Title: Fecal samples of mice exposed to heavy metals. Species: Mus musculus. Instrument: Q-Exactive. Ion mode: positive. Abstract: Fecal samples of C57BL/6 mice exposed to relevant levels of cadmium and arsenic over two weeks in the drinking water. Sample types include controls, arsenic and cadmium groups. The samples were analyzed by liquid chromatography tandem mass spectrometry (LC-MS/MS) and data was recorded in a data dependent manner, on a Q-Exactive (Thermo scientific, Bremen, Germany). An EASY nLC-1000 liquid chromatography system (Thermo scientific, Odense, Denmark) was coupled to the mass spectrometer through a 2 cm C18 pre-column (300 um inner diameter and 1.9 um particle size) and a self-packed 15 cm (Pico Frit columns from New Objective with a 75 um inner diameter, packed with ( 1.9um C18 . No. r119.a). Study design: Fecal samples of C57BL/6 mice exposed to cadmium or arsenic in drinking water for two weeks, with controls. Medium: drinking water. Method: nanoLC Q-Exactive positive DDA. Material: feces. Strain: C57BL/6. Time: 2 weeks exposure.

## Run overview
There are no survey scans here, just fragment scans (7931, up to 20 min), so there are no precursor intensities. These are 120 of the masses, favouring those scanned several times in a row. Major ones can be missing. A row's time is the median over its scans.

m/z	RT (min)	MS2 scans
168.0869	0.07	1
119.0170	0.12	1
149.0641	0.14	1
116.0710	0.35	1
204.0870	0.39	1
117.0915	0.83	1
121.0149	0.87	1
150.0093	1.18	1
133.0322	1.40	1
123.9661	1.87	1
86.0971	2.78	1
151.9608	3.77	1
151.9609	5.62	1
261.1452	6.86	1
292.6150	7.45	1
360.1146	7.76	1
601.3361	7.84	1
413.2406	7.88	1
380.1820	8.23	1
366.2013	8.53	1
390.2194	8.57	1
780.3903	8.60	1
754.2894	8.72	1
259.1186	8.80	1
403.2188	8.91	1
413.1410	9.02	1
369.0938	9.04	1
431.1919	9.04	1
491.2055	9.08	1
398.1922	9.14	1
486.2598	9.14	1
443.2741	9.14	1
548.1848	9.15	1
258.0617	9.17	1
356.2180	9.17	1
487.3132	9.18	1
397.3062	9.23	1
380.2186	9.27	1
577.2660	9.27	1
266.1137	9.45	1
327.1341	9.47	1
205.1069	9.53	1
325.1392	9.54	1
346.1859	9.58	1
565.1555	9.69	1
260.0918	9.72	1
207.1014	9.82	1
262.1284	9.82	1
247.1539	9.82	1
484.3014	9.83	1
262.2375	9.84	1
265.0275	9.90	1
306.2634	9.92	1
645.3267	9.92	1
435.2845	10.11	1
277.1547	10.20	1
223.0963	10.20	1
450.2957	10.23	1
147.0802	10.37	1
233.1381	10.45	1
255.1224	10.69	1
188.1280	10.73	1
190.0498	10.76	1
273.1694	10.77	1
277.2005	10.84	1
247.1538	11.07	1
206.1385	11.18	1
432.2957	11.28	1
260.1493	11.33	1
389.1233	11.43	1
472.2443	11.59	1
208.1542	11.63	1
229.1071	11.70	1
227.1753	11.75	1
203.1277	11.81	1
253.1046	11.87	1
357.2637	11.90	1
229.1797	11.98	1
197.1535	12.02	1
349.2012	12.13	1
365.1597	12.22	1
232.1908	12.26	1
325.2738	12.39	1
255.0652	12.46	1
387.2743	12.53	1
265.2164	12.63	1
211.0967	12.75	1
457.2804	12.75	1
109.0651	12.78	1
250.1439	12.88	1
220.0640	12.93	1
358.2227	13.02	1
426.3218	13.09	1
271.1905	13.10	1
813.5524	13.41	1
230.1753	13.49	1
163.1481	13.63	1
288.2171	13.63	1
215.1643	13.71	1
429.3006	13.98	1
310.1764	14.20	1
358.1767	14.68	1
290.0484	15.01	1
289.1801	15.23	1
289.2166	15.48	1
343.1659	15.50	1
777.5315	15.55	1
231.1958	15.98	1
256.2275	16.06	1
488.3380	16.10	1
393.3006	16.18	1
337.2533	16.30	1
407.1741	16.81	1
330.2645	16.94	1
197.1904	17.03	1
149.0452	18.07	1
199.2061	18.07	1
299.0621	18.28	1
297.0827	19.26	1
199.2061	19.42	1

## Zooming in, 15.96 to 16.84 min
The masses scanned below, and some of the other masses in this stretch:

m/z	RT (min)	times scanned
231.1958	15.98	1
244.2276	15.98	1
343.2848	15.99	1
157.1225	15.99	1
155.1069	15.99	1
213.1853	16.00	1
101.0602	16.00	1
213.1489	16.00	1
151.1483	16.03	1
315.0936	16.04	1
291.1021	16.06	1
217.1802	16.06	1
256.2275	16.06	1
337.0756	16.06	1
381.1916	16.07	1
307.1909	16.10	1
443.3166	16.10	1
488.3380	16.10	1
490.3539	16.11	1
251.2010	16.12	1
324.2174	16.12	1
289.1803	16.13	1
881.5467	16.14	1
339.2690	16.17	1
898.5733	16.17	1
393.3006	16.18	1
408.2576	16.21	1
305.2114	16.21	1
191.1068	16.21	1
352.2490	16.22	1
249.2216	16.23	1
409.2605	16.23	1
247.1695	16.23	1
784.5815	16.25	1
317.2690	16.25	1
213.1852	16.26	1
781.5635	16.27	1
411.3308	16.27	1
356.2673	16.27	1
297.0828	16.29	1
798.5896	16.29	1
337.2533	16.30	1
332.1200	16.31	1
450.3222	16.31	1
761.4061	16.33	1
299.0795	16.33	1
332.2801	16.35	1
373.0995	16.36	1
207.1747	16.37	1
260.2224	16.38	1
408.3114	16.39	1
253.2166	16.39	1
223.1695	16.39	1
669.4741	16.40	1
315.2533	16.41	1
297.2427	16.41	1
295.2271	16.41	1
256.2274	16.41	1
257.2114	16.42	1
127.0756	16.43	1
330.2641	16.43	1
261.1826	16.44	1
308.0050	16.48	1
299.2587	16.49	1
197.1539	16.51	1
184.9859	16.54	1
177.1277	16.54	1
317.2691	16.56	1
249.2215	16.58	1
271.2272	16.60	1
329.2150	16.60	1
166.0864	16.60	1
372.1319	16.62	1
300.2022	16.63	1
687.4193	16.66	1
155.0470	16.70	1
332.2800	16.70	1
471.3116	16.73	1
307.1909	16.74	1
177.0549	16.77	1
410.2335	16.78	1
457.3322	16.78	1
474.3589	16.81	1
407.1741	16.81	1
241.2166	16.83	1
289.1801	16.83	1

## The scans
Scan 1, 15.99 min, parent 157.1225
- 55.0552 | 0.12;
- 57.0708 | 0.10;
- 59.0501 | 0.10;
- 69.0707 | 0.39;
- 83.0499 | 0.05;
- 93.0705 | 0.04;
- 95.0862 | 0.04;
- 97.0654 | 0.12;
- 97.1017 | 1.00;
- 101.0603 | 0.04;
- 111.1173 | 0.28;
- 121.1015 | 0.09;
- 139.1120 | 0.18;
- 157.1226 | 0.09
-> Ion formula C9H17O2+; adduct and structure open.
Peak assignments: 55.0552 C4H7+ loss of C5H10O2; 57.0708 C4H9+ loss of C5H8O2; 59.0501 C3H7O+ loss of C6H10O; 69.0707 C5H9+ loss of C4H8O2; 83.0499 C5H7O+ loss of C4H10O; 93.0705 C7H9+; 95.0862 C7H11+ loss of C2H6O2; 97.0654 C6H9O+ loss of C3H8O; 97.1017 C7H13+ loss of C2H4O2; 101.0603 C5H9O2+ loss of C4H8; 111.1173 C8H15+ loss of CH2O2; 121.1015 C9H13+ loss of 2 H2O; 139.1120 C9H15O+ loss of H2O; 157.1226 precursor

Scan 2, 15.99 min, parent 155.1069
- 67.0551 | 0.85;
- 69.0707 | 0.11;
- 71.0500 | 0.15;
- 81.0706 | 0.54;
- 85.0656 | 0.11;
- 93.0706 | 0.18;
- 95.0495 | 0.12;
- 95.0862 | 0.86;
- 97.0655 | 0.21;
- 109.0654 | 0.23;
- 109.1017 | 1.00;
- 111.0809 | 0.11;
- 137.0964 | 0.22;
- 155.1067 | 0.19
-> Ion C9H15O2+, likely [M+H]+ of C9H14O2; structure open.
Chance of each structure for C9H14O2 [M+H]+: 5-pent-1-enyloxolan-2-one, CCCC=CC1CCC(=O)O1: 21%; other: 79%
Peak assignments: 67.0551 C5H7+ loss of C4H8O2; 69.0707 C5H9+ loss of C4H6O2; 71.0500 C4H7O+ loss of C5H8O; 81.0706 C6H9+ loss of C3H6O2; 85.0656 C5H9O+ loss of C4H6O; 93.0706 C7H9+ loss of C2H6O2; 95.0495 C6H7O+ loss of C3H8O; 95.0862 C7H11+ loss of C2H4O2; 97.0655 C6H9O+ loss of C3H6O; 109.0654 C7H9O+ loss of C2H6O; 109.1017 C8H13+ loss of CH2O2; 111.0809 C7H11O+ loss of C2H4O; 137.0964 C9H13O+ loss of H2O; 155.1067 precursor

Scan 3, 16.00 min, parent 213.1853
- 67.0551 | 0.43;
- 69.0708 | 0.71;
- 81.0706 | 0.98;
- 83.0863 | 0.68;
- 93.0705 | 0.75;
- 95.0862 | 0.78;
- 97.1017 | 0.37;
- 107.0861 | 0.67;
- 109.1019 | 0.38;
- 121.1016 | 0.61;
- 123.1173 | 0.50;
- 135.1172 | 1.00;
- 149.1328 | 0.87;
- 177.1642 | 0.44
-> Ion formula C13H25O2+; adduct and structure open.
Peak assignments: 67.0551 C5H7+ loss of C8H18O2; 69.0708 C5H9+ loss of C8H16O2; 81.0706 C6H9+ loss of C7H16O2; 83.0863 C6H11+ loss of C7H14O2; 93.0705 C7H9+; 95.0862 C7H11+ loss of C6H14O2; 97.1017 C7H13+ loss of C6H12O2; 107.0861 C8H11+; 109.1019 C8H13+ loss of C5H12O2; 123.1173 C9H15+ loss of C4H10O2; 135.1172 C10H15+; 149.1328 C11H17+; 177.1642 C13H21+ loss of 2 H2O

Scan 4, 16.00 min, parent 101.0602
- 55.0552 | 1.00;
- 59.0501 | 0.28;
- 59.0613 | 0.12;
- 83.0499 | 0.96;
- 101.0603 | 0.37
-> Ion formula C5H9O2+; adduct and structure open. Class: Lactones.
Peak assignments: 55.0552 C4H7+ loss of CH2O2; 59.0501 C3H7O+ loss of C2H2O; 83.0499 C5H7O+ loss of H2O; 101.0603 precursor

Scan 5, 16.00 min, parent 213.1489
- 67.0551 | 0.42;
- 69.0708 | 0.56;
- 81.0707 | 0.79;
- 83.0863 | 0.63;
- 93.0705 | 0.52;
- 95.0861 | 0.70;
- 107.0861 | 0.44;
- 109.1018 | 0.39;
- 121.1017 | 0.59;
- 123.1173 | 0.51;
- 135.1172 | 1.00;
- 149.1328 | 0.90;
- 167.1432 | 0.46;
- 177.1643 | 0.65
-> Ion formula C12H21O3+; adduct and structure open.
Peak assignments: 67.0551 C5H7+ loss of C7H14O3; 69.0708 C5H9+ loss of C7H12O3; 81.0707 C6H9+ loss of C6H12O3; 83.0863 C6H11+ loss of C6H10O3; 93.0705 C7H9+ loss of C5H12O3; 95.0861 C7H11+ loss of C5H10O3; 107.0861 C8H11+ loss of C4H10O3; 109.1018 C8H13+ loss of C4H8O3; 121.1017 C9H13+ loss of C3H8O3; 123.1173 C9H15+ loss of C3H6O3; 135.1172 C10H15+ loss of C2H6O3; 149.1328 C11H17+ loss of CH2O2 + H2O; 167.1432 C11H19O+ loss of CH2O2

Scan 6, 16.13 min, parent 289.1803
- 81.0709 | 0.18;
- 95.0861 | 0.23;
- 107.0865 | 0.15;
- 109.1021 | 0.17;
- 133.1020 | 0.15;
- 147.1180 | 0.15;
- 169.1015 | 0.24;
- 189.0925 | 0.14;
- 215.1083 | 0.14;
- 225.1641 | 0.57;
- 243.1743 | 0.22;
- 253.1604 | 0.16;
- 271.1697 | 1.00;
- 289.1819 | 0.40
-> Ion formula C18H25O3+; adduct and structure open.
Peak assignments: 81.0709 C6H9+; 95.0861 C7H11+ loss of C11H14O3; 107.0865 C8H11+ loss of C10H14O3; 109.1021 C8H13+ loss of C10H12O3; 133.1020 C10H13+ loss of C8H12O3; 147.1180 C11H15+ loss of C7H10O3; 169.1015 C13H13+ loss of C5H12O3; 189.0925 C12H13O2+ loss of C6H12O; 215.1083 C14H15O2+ loss of C4H10O; 225.1641 C17H21+ loss of CH2O2 + H2O; 243.1743 C17H23O+ loss of CH2O2; 253.1604 C18H21O+ loss of 2 H2O; 271.1697 C18H23O2+ loss of H2O; 289.1819 precursor

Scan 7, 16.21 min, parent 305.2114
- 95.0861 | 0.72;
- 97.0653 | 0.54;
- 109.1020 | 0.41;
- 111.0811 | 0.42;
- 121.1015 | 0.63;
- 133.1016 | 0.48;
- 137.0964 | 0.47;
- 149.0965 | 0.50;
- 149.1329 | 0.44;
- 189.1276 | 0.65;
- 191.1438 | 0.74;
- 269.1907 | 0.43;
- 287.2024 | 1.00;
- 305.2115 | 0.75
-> Ion formula C19H29O3+; adduct and structure open.
Peak assignments: 95.0861 C7H11+; 97.0653 C6H9O+; 109.1020 C8H13+ loss of C11H16O3; 111.0811 C7H11O+ loss of C12H18O2; 121.1015 C9H13+ loss of C10H16O3; 133.1016 C10H13+ loss of C9H16O3; 137.0964 C9H13O+ loss of C10H16O2; 149.0965 C10H13O+ loss of C9H16O2; 149.1329 C11H17+ loss of C8H12O3; 189.1276 C13H17O+ loss of C6H12O2; 191.1438 C13H19O+ loss of C6H10O2; 269.1907 C19H25O+ loss of 2 H2O; 287.2024 C19H27O2+ loss of H2O; 305.2115 precursor

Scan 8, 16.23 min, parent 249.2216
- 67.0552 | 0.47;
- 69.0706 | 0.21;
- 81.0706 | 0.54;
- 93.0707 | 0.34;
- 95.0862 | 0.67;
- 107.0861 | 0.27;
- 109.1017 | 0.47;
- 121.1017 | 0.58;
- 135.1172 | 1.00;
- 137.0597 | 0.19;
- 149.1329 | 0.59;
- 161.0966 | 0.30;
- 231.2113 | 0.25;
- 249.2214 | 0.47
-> Ion formula C17H29O+; adduct and structure open.
Peak assignments: 67.0552 C5H7+ loss of C12H22O; 69.0706 C5H9+ loss of C12H20O; 81.0706 C6H9+ loss of C11H20O; 93.0707 C7H9+ loss of C10H20O; 95.0862 C7H11+ loss of C10H18O; 107.0861 C8H11+ loss of C9H18O; 109.1017 C8H13+ loss of C9H16O; 121.1017 C9H13+ loss of C8H16O; 135.1172 C10H15+ loss of C7H14O; 149.1329 C11H17+ loss of C6H12O; 231.2113 C17H27+ loss of H2O; 249.2214 precursor

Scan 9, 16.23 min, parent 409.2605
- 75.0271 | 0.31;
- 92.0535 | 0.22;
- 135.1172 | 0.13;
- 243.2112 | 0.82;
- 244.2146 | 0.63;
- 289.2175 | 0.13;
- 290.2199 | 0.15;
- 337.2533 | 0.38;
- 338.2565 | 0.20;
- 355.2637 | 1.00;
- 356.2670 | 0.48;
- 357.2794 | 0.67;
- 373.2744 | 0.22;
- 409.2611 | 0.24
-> Small ions: 135.1172 C10H15+.

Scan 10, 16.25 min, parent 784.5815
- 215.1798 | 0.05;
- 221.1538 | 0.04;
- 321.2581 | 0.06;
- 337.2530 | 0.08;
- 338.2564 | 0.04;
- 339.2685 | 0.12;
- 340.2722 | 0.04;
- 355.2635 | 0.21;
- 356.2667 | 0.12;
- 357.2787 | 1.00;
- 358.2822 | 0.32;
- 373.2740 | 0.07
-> [M+H]+ of C48H78O8; a weak lead is CC(CCC(=O)O)C1CCC2C3C(O)CC4CC(OC(=O)CCC(C)C5CCC6C7C(O)CC8CC(O)CCC8(C)C7CC(O)C56C)CCC4(C)C3CCC12C or something close to it. The selected precursor is its M+1 isotope peak.

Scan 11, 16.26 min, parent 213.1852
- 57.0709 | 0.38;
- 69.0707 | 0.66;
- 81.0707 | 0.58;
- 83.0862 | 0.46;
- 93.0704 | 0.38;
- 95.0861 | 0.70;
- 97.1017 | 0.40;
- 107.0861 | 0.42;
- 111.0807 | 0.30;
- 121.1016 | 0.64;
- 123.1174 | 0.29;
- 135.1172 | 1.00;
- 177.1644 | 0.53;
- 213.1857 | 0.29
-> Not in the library, but it fragments like FA 14:1 offset by -14.0157 = -CH2. Likely C13H24O2, observed as [M+H]+. Likely change: one CH2 fewer (demethylated form or lower homolog). The scaffold is a hypothesis.
Peak assignments: 57.0709 C4H9+ loss of C9H16O2; 69.0707 C5H9+ loss of C8H16O2; 81.0707 C6H9+ loss of C7H16O2; 83.0862 C6H11+ loss of C7H14O2; 93.0704 C7H9+; 95.0861 C7H11+ loss of C6H14O2; 97.1017 C7H13+ loss of C6H12O2; 107.0861 C8H11+; 111.0807 C7H11O+ loss of C6H14O; 123.1174 C9H15+ loss of C4H10O2; 135.1172 C10H15+; 177.1644 C13H21+ loss of 2 H2O; 213.1857 precursor

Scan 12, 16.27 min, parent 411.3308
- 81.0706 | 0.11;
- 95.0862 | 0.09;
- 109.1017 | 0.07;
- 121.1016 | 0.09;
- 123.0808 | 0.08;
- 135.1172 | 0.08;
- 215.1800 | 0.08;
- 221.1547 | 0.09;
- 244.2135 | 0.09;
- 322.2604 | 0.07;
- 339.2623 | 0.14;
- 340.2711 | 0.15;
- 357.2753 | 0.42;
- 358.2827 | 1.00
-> Small ions: 135.1172 C10H15+, 121.1016 C9H13+, 109.1017 C8H13+, 95.0862 C7H11+, 81.0706 C6H9+.

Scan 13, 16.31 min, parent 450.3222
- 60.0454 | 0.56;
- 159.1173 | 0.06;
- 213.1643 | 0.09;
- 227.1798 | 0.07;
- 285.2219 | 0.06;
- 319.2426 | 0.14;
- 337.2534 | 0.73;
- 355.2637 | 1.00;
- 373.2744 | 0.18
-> Ion formula probably C26H44NO5+. Class: Steroids and steroid derivatives.
Peak assignments: 159.1173 C12H15+; 213.1643 C16H21+; 227.1798 C17H23+; 285.2219 C20H29O+ loss of C6H15NO4; 319.2426 C24H31+; 337.2534 C24H33O+; 355.2637 C24H35O2+; 373.2744 C24H37O3+ loss of C2H7NO2

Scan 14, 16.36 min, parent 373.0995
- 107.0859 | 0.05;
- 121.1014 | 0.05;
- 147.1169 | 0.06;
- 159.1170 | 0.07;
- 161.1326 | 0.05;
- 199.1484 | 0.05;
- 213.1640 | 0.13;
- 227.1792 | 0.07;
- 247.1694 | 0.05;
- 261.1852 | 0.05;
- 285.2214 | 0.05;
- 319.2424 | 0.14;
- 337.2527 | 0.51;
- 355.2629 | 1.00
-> Small ions: 159.1170 C12H15+, 147.1169 C11H15+, 121.1014 C9H13+, 107.0859 C8H11+.

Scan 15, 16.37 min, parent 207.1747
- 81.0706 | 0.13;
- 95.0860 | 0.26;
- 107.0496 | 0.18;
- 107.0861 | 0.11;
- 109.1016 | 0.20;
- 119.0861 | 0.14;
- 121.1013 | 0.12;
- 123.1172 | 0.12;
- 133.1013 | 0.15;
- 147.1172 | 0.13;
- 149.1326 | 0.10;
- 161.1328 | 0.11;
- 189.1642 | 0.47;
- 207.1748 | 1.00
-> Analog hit: b-Caryophyllene oxide | C=C1CCC2OC2(C)CCC2C1CC2(C)C | [M+H]+ | delta -14.0157 | -CH2. That gives C14H22O ([M+H]+). Most simply one CH2 fewer (demethylated form or lower homolog), position undetermined. Treat the relationship as a lead only.
Peak assignments: 81.0706 C6H9+ loss of C8H14O; 95.0860 C7H11+ loss of C7H12O; 107.0861 C8H11+ loss of C6H12O; 109.1016 C8H13+ loss of C6H10O; 119.0861 C9H11+ loss of C5H12O; 121.1013 C9H13+ loss of C5H10O; 123.1172 C9H15+ loss of C5H8O; 133.1013 C10H13+ loss of C4H10O; 147.1172 C11H15+ loss of C3H8O; 149.1326 C11H17+ loss of C3H6O; 161.1328 C12H17+ loss of C2H6O; 189.1642 C14H21+ loss of H2O; 207.1748 precursor

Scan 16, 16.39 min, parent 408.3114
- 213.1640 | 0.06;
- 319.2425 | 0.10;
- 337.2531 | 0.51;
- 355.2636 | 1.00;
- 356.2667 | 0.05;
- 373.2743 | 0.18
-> Ion C24H42NO4+, likely [M+NH4]+ of C24H38O4; structure open. Class: Steroids and steroid derivatives.
Chance of each structure for C24H38O4 [M+NH4]+: 12alpha-hydroxy-3-oxo-5beta-cholan-24-oate, CC(CCC(=O)O)C1CCC2C3CCC4CC(=O)CCC4(C)C3CC(O)C12C: 28%; 7alpha-hydroxy-3-oxo-5beta-cholan-24-oate, CC(CCC(=O)O)C1CCC2C3C(O)CC4CC(=O)CCC4(C)C3CCC12C: 21%; CC(CCC(=O)O)C1CCC2C3CC(=O)C4CC(O)CCC4(C)C3CCC12C: 3%; other: 48%
Peak assignments: 213.1640 C16H21+; 319.2425 C24H31+; 337.2531 C24H33O+; 355.2636 C24H35O2+ loss of 2 H2O + NH3; 373.2743 C24H37O3+ loss of H2O + NH3

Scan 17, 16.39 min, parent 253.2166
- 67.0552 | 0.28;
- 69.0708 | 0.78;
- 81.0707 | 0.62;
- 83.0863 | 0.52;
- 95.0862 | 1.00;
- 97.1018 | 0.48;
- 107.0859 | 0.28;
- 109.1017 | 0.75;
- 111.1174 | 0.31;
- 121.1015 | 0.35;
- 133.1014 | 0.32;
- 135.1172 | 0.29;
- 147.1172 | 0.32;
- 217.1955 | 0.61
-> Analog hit: FA 18:1 | [M+H]+ | delta -30.0470 | -C2H6. Formula C16H28O2, [M+H]+. Treat the relationship as a lead only.
Peak assignments: 67.0552 C5H7+ loss of C11H22O2; 69.0708 C5H9+ loss of C11H20O2; 81.0707 C6H9+ loss of C10H20O2; 83.0863 C6H11+ loss of C10H18O2; 95.0862 C7H11+ loss of C9H18O2; 97.1018 C7H13+ loss of C9H16O2; 107.0859 C8H11+ loss of C8H18O2; 109.1017 C8H13+ loss of C8H16O2; 111.1174 C8H15+ loss of C8H14O2; 121.1015 C9H13+ loss of C7H16O2; 133.1014 C10H13+; 135.1172 C10H15+ loss of C6H14O2; 217.1955 C16H25+ loss of 2 H2O

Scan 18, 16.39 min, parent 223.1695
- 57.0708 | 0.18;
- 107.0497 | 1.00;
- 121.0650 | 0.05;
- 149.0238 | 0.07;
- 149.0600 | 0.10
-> Ion C14H23O2+, likely [M+H]+ of C14H22O2; structure open.
Peak assignments: 57.0708 C4H9+ loss of C10H14O2; 107.0497 C7H7O+ loss of C7H16O; 121.0650 C8H9O+ loss of C6H14O

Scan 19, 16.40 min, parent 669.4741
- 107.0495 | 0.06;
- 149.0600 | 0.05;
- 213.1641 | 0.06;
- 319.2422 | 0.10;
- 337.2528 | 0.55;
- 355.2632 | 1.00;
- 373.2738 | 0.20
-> Formula candidates: C41H65O7+, score 0.68. If right, neutral C41H64O7, [M+H]+. Under C41H65O7+: fragments: 373.2738 C24H37O3+, 355.2632 C24H35O2+, 337.2528 C24H33O+, 319.2422 C24H31+, 213.1641 C16H21+, 149.0600 C9H9O2+, 107.0495 C7H7O+.

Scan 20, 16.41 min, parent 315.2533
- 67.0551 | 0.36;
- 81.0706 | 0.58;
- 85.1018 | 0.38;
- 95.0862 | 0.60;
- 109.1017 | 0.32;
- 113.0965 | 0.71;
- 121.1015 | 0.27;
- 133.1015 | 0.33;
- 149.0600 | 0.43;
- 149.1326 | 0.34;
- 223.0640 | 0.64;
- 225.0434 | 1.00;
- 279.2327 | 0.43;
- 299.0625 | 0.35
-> Ion C18H35O4+, likely [M+H]+ of C18H34O4; structure open.
Peak assignments: 67.0551 C5H7+; 81.0706 C6H9+; 85.1018 C6H13+; 95.0862 C7H11+; 109.1017 C8H13+; 113.0965 C7H13O+; 121.1015 C9H13+; 133.1015 C10H13+; 149.1326 C11H17+; 279.2327 C18H31O2+ loss of 2 H2O

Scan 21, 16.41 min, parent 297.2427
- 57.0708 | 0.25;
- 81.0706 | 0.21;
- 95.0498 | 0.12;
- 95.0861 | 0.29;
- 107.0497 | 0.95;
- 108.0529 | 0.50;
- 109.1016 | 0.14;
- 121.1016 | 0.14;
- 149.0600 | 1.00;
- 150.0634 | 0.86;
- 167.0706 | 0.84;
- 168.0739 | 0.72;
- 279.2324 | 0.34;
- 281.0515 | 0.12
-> Ion C18H33O3+, likely [M+H]+ of C18H32O3; structure open.

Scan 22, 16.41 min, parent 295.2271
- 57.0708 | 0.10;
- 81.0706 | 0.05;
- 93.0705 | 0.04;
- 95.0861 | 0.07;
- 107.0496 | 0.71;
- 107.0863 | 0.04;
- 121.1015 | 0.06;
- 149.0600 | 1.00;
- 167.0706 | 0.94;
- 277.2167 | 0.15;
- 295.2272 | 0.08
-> Ion C18H31O3+, likely [M+H]+ of C18H30O3; structure open.
Peak assignments: 57.0708 C4H9+; 81.0706 C6H9+; 93.0705 C7H9+; 95.0861 C7H11+; 107.0496 C7H7O+ loss of C11H24O2; 107.0863 C8H11+ loss of C10H20O3; 121.1015 C9H13+ loss of C9H18O3; 149.0600 C9H9O2+; 167.0706 C9H11O3+ loss of C9H20; 277.2167 C18H29O2+ loss of H2O; 295.2272 precursor

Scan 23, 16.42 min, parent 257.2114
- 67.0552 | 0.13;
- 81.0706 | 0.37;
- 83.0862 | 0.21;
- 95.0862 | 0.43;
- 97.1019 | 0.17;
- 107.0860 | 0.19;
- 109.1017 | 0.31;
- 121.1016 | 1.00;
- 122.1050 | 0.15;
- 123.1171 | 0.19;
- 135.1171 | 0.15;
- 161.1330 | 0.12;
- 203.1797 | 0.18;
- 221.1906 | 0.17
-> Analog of FA 18:1;O2; mass difference -58.0419, -C3H6O. Ion C15H29O3+, neutral C15H28O3. The formula is firmer than the structure.
Peak assignments: 67.0552 C5H7+ loss of C10H22O3; 81.0706 C6H9+ loss of C9H20O3; 83.0862 C6H11+ loss of C9H18O3; 95.0862 C7H11+ loss of C8H18O3; 97.1019 C7H13+ loss of C8H16O3; 107.0860 C8H11+; 109.1017 C8H13+ loss of C7H16O3; 121.1016 C9H13+; 123.1171 C9H15+ loss of C6H14O3; 135.1171 C10H15+; 203.1797 C15H23+ loss of 3 H2O; 221.1906 C15H25O+ loss of 2 H2O

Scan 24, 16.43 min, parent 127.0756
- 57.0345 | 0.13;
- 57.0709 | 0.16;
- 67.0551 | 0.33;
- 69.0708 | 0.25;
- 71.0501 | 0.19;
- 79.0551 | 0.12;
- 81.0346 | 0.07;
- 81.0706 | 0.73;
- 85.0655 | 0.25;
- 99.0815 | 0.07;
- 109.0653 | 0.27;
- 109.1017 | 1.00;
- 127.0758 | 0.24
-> Ion C7H11O2+, likely [M+H]+ of C7H10O2; structure open.
Peak assignments: 57.0345 C3H5O+ loss of C4H6O; 57.0709 C4H9+ loss of C3H2O2; 67.0551 C5H7+ loss of C2H4O2; 69.0708 C5H9+ loss of C2H2O2; 71.0501 C4H7O+ loss of C3H4O; 79.0551 C6H7+ loss of CH4O2; 81.0346 C5H5O+ loss of C2H6O; 81.0706 C6H9+ loss of CH2O2; 85.0655 C5H9O+ loss of C2H2O; 99.0815 C6H11O+ loss of CO; 109.0653 C7H9O+ loss of H2O; 127.0758 precursor

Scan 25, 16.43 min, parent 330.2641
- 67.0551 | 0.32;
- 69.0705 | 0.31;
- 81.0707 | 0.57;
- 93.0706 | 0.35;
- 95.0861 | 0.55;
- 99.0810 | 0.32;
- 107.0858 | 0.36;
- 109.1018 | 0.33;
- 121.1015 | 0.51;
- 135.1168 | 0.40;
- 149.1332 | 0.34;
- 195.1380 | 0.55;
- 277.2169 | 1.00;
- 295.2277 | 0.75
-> [M+NH4]+ of C18H32O4; a weak lead is CCCCCC1OC1CC1OC1CCCCCCCC(=O)O or something close to it.
Chance of each structure for C18H32O4 [M+NH4]+: CCCCCC1OC1CC1OC1CCCCCCCC(=O)O: 34%; other: 66%
Peak assignments: 67.0551 C5H7+; 69.0705 C5H9+; 81.0707 C6H9+; 93.0706 C7H9+; 95.0861 C7H11+; 99.0810 C6H11O+; 107.0858 C8H11+; 109.1018 C8H13+; 121.1015 C9H13+; 135.1168 C10H15+; 149.1332 C11H17+; 277.2169 C18H29O2+ loss of 2 H2O + NH3; 295.2277 C18H31O3+ loss of H2O + NH3

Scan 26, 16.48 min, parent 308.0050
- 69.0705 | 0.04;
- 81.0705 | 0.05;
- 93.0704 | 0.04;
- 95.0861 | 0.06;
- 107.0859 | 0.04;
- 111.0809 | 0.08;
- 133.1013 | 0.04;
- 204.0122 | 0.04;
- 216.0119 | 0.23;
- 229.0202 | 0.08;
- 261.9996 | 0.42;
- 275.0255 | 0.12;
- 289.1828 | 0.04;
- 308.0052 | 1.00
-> Ion C13H10NO4S2+, likely [M+H]+ of C13H9NO4S2; structure open.
Peak assignments: 204.0122 C10H6NO2S+ loss of C3H4O2S; 216.0119 C11H6NO2S+ loss of C2H4O2S; 229.0202 C12H7NO2S+•; 261.9996 C12H8NO2S2+ loss of CH2O2; 275.0255 C13H9NO4S+•; 308.0052 precursor

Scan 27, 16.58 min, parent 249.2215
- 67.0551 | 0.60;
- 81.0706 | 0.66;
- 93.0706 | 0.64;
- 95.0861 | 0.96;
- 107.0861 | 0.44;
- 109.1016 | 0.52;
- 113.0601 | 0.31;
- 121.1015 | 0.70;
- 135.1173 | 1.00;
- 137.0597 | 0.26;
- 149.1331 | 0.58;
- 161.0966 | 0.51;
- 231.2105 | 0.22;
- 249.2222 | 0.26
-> Ion formula C17H29O+; adduct and structure open.
Peak assignments: 67.0551 C5H7+ loss of C12H22O; 81.0706 C6H9+ loss of C11H20O; 93.0706 C7H9+ loss of C10H20O; 95.0861 C7H11+ loss of C10H18O; 107.0861 C8H11+ loss of C9H18O; 109.1016 C8H13+ loss of C9H16O; 121.1015 C9H13+ loss of C8H16O; 135.1173 C10H15+ loss of C7H14O; 149.1331 C11H17+ loss of C6H12O; 231.2105 C17H27+ loss of H2O; 249.2222 precursor

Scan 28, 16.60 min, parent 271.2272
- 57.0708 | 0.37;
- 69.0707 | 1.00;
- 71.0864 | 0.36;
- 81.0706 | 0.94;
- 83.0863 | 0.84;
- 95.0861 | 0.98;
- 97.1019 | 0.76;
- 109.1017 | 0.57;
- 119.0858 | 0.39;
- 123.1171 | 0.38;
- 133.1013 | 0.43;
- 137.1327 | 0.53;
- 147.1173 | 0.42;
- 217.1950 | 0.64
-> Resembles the [M+H]+ spectrum of Nephrosteranic acid (CCCCCCCCCCCC1OC(=O)C(C)C1C(=O)O, m/z 299.2217); the precursor differs by -CO. Likely C16H30O3, observed as [M+H]+. The scaffold is a hypothesis.
Peak assignments: 57.0708 C4H9+; 69.0707 C5H9+; 71.0864 C5H11+; 81.0706 C6H9+ loss of C10H22O3; 83.0863 C6H11+ loss of C10H20O3; 95.0861 C7H11+ loss of C9H20O3; 97.1019 C7H13+ loss of C9H18O3; 109.1017 C8H13+ loss of C8H18O3; 119.0858 C9H11+; 123.1171 C9H15+ loss of C7H16O3; 133.1013 C10H13+; 137.1327 C10H17+ loss of C6H14O3; 147.1173 C11H15+; 217.1950 C16H25+ loss of 3 H2O

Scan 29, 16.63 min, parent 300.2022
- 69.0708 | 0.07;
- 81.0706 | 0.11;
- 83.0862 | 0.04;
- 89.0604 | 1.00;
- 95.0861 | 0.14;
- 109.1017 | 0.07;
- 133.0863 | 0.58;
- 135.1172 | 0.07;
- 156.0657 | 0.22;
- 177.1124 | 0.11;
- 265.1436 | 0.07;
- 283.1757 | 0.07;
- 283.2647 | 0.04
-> Ion formula C12H30NO7+; adduct and structure open.
Peak assignments: 69.0708 C5H9+; 81.0706 C6H9+; 83.0862 C6H11+; 89.0604 C4H9O2+; 95.0861 C7H11+; 109.1017 C8H13+; 133.0863 C6H13O3+; 135.1172 C10H15+; 156.0657 C7H10NO3+; 283.1757 C12H27O7+ loss of NH3

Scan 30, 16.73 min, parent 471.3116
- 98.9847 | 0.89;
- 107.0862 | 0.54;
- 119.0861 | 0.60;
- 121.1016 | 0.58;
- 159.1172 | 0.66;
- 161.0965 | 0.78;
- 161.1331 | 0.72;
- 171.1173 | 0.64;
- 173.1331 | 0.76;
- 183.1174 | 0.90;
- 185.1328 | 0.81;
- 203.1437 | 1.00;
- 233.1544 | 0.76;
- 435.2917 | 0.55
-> Ion C29H43O5+, likely [M+H]+ of C29H42O5; structure open.
Peak assignments: 107.0862 C8H11+; 119.0861 C9H11+; 121.1016 C9H13+; 159.1172 C12H15+; 161.0965 C11H13O+; 161.1331 C12H17+; 171.1173 C13H15+; 173.1331 C13H17+; 183.1174 C14H15+; 185.1328 C14H17+; 203.1437 C14H19O+; 233.1544 C15H21O2+; 435.2917 C29H39O3+ loss of 2 H2O

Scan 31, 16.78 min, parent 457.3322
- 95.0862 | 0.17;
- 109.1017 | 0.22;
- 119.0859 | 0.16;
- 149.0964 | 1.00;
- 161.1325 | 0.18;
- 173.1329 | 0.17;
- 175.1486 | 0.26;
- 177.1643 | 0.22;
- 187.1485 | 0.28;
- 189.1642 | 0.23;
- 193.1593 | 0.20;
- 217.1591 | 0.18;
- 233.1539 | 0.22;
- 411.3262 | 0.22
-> Ion C29H45O4+, likely [M+H]+ of C29H44O4; structure open.
Chance of each structure for C29H44O4 [M+H]+: 30-Norhederagenin, C=C1CCC2(C(=O)O)CCC3(C)C(=CCC4C5(C)CCC(O)C(C)(CO)C5CCC43C)C2C1: 11%; CC(C)=CCCC1=C2C(CC3(C)C2CC(O)C2C4(C)CCC(O)C(C)C4CCC23C)OC1=O: 4%; other: 85%
Peak assignments: 95.0862 C7H11+; 109.1017 C8H13+; 119.0859 C9H11+; 149.0964 C10H13O+; 161.1325 C12H17+; 173.1329 C13H17+; 175.1486 C13H19+; 177.1643 C13H21+; 187.1485 C14H19+; 189.1642 C14H21+; 193.1593 C13H21O+; 217.1591 C15H21O+; 233.1539 C15H21O2+; 411.3262 C28H43O2+ loss of CH2O2

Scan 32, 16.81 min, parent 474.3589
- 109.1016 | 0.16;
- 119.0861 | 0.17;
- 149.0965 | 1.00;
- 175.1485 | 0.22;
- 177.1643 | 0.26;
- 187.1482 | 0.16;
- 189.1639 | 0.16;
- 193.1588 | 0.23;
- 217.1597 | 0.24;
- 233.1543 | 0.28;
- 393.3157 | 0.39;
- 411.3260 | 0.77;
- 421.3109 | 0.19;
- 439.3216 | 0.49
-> Appears at about the same time as scan 31, and together they fit one molecule, C29H44O4, as [M+H]+ there and [M+NH4]+ here. So this ion is probably C29H48NO4+.
Peak assignments: 109.1016 C8H13+; 119.0861 C9H11+; 149.0965 C10H13O+; 175.1485 C13H19+; 177.1643 C13H21+; 187.1482 C14H19+; 189.1639 C14H21+; 193.1588 C13H21O+; 217.1597 C15H21O+; 233.1543 C15H21O2+; 393.3157 C28H41O+; 411.3260 C28H43O2+ loss of CH5NO2; 421.3109 C29H41O2+ loss of 2 H2O + NH3; 439.3216 C29H43O3+ loss of H2O + NH3

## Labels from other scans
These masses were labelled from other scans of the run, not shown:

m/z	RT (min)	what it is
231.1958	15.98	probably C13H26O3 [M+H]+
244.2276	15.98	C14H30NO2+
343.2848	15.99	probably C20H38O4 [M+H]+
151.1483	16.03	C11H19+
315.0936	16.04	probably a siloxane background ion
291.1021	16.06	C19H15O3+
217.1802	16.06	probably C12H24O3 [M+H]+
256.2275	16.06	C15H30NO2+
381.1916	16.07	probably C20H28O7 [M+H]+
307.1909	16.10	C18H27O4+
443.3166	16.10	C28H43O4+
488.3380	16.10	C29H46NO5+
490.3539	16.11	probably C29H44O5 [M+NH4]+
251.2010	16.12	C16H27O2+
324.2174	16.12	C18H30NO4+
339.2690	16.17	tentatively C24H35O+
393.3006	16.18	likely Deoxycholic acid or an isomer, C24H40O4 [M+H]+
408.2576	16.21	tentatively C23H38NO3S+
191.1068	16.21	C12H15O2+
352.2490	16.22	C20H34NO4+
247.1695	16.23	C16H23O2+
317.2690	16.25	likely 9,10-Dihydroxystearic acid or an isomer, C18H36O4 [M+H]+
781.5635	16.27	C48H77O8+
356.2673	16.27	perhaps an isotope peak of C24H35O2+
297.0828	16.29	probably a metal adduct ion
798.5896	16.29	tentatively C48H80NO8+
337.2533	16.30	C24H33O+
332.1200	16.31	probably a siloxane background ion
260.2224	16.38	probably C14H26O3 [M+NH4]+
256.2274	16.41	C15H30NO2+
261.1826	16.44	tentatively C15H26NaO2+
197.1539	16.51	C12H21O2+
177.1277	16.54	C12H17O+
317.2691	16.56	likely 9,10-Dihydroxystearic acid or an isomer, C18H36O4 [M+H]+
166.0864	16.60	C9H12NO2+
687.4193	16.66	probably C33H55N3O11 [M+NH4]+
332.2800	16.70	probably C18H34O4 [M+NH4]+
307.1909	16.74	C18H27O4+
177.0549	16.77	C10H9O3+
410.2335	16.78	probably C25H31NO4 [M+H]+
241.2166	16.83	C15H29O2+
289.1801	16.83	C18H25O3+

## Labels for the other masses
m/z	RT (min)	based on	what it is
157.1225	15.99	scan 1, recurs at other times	C9H17O2+ (perhaps background, or a peak's tail)
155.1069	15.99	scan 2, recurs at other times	probably C9H14O2 [M+H]+ (perhaps background, or a peak's tail)
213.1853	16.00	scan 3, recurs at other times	C13H25O2+ (perhaps background, or a peak's tail)
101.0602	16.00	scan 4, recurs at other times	C5H9O2+ (perhaps background, or a peak's tail)
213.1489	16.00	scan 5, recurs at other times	C12H21O3+ (perhaps background, or a peak's tail)
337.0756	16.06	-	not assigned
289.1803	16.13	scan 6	C18H25O3+
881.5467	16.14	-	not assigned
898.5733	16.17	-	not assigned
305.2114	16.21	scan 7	C19H29O3+
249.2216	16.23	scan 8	C17H29O+
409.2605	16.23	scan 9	not assigned
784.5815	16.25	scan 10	perhaps an isotope peak of C48H79O8+
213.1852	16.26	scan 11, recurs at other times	probably C13H24O2 [M+H]+ (perhaps background, or a peak's tail)
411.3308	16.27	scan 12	not assigned
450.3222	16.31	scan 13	tentatively C26H44NO5+
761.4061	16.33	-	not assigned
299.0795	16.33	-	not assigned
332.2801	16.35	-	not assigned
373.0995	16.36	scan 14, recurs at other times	not assigned (perhaps background, or a peak's tail)
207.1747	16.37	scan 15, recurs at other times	probably C14H22O [M+H]+ (perhaps background, or a peak's tail)
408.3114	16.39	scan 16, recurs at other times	probably C24H38O4 [M+NH4]+ (perhaps background, or a peak's tail)
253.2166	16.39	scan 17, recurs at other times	probably C16H28O2 [M+H]+ (perhaps background, or a peak's tail)
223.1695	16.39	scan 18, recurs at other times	probably C14H22O2 [M+H]+ (perhaps background, or a peak's tail)
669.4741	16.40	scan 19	not assigned
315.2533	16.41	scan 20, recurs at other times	probably C18H34O4 [M+H]+ (perhaps background, or a peak's tail)
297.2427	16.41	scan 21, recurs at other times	probably C18H32O3 [M+H]+ (perhaps background, or a peak's tail)
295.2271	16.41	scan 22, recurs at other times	probably C18H30O3 [M+H]+ (perhaps background, or a peak's tail)
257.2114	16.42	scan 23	C15H29O3+
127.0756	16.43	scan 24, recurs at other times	probably C7H10O2 [M+H]+ (perhaps background, or a peak's tail)
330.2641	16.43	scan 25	tentatively CCCCCC1OC1CC1OC1CCCCCCCC(=O)O or an isomer, C18H32O4 [M+NH4]+
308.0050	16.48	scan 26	probably C13H9NO4S2 [M+H]+
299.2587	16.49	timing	probably [M+H-H2O]+ of the molecule that gives 317.2691 (likely 9,10-Dihydroxystearic acid or an isomer)
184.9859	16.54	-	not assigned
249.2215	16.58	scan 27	C17H29O+
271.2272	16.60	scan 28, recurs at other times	probably C16H30O3 [M+H]+ (perhaps background, or a peak's tail)
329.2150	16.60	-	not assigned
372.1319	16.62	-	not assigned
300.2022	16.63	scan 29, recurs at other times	C12H30NO7+ (perhaps background, or a peak's tail)
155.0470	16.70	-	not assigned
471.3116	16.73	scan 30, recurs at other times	probably C29H42O5 [M+H]+ (perhaps background, or a peak's tail)
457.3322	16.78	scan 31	probably C29H44O4 [M+H]+
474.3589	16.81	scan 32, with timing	probably [M+NH4]+ of the molecule that gives 457.3322 (C29H44O4)
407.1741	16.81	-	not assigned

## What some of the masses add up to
- At 16.56 min, 2 masses probably come from one molecule, likely 9,10-Dihydroxystearic acid or an isomer (C18H36O4): 317.2691 [M+H]+ and 299.2587 [M+H-H2O]+.
- At 16.78 min, 2 masses probably come from one molecule, C29H44O4: 457.3322 [M+H]+ and 474.3589 [M+NH4]+.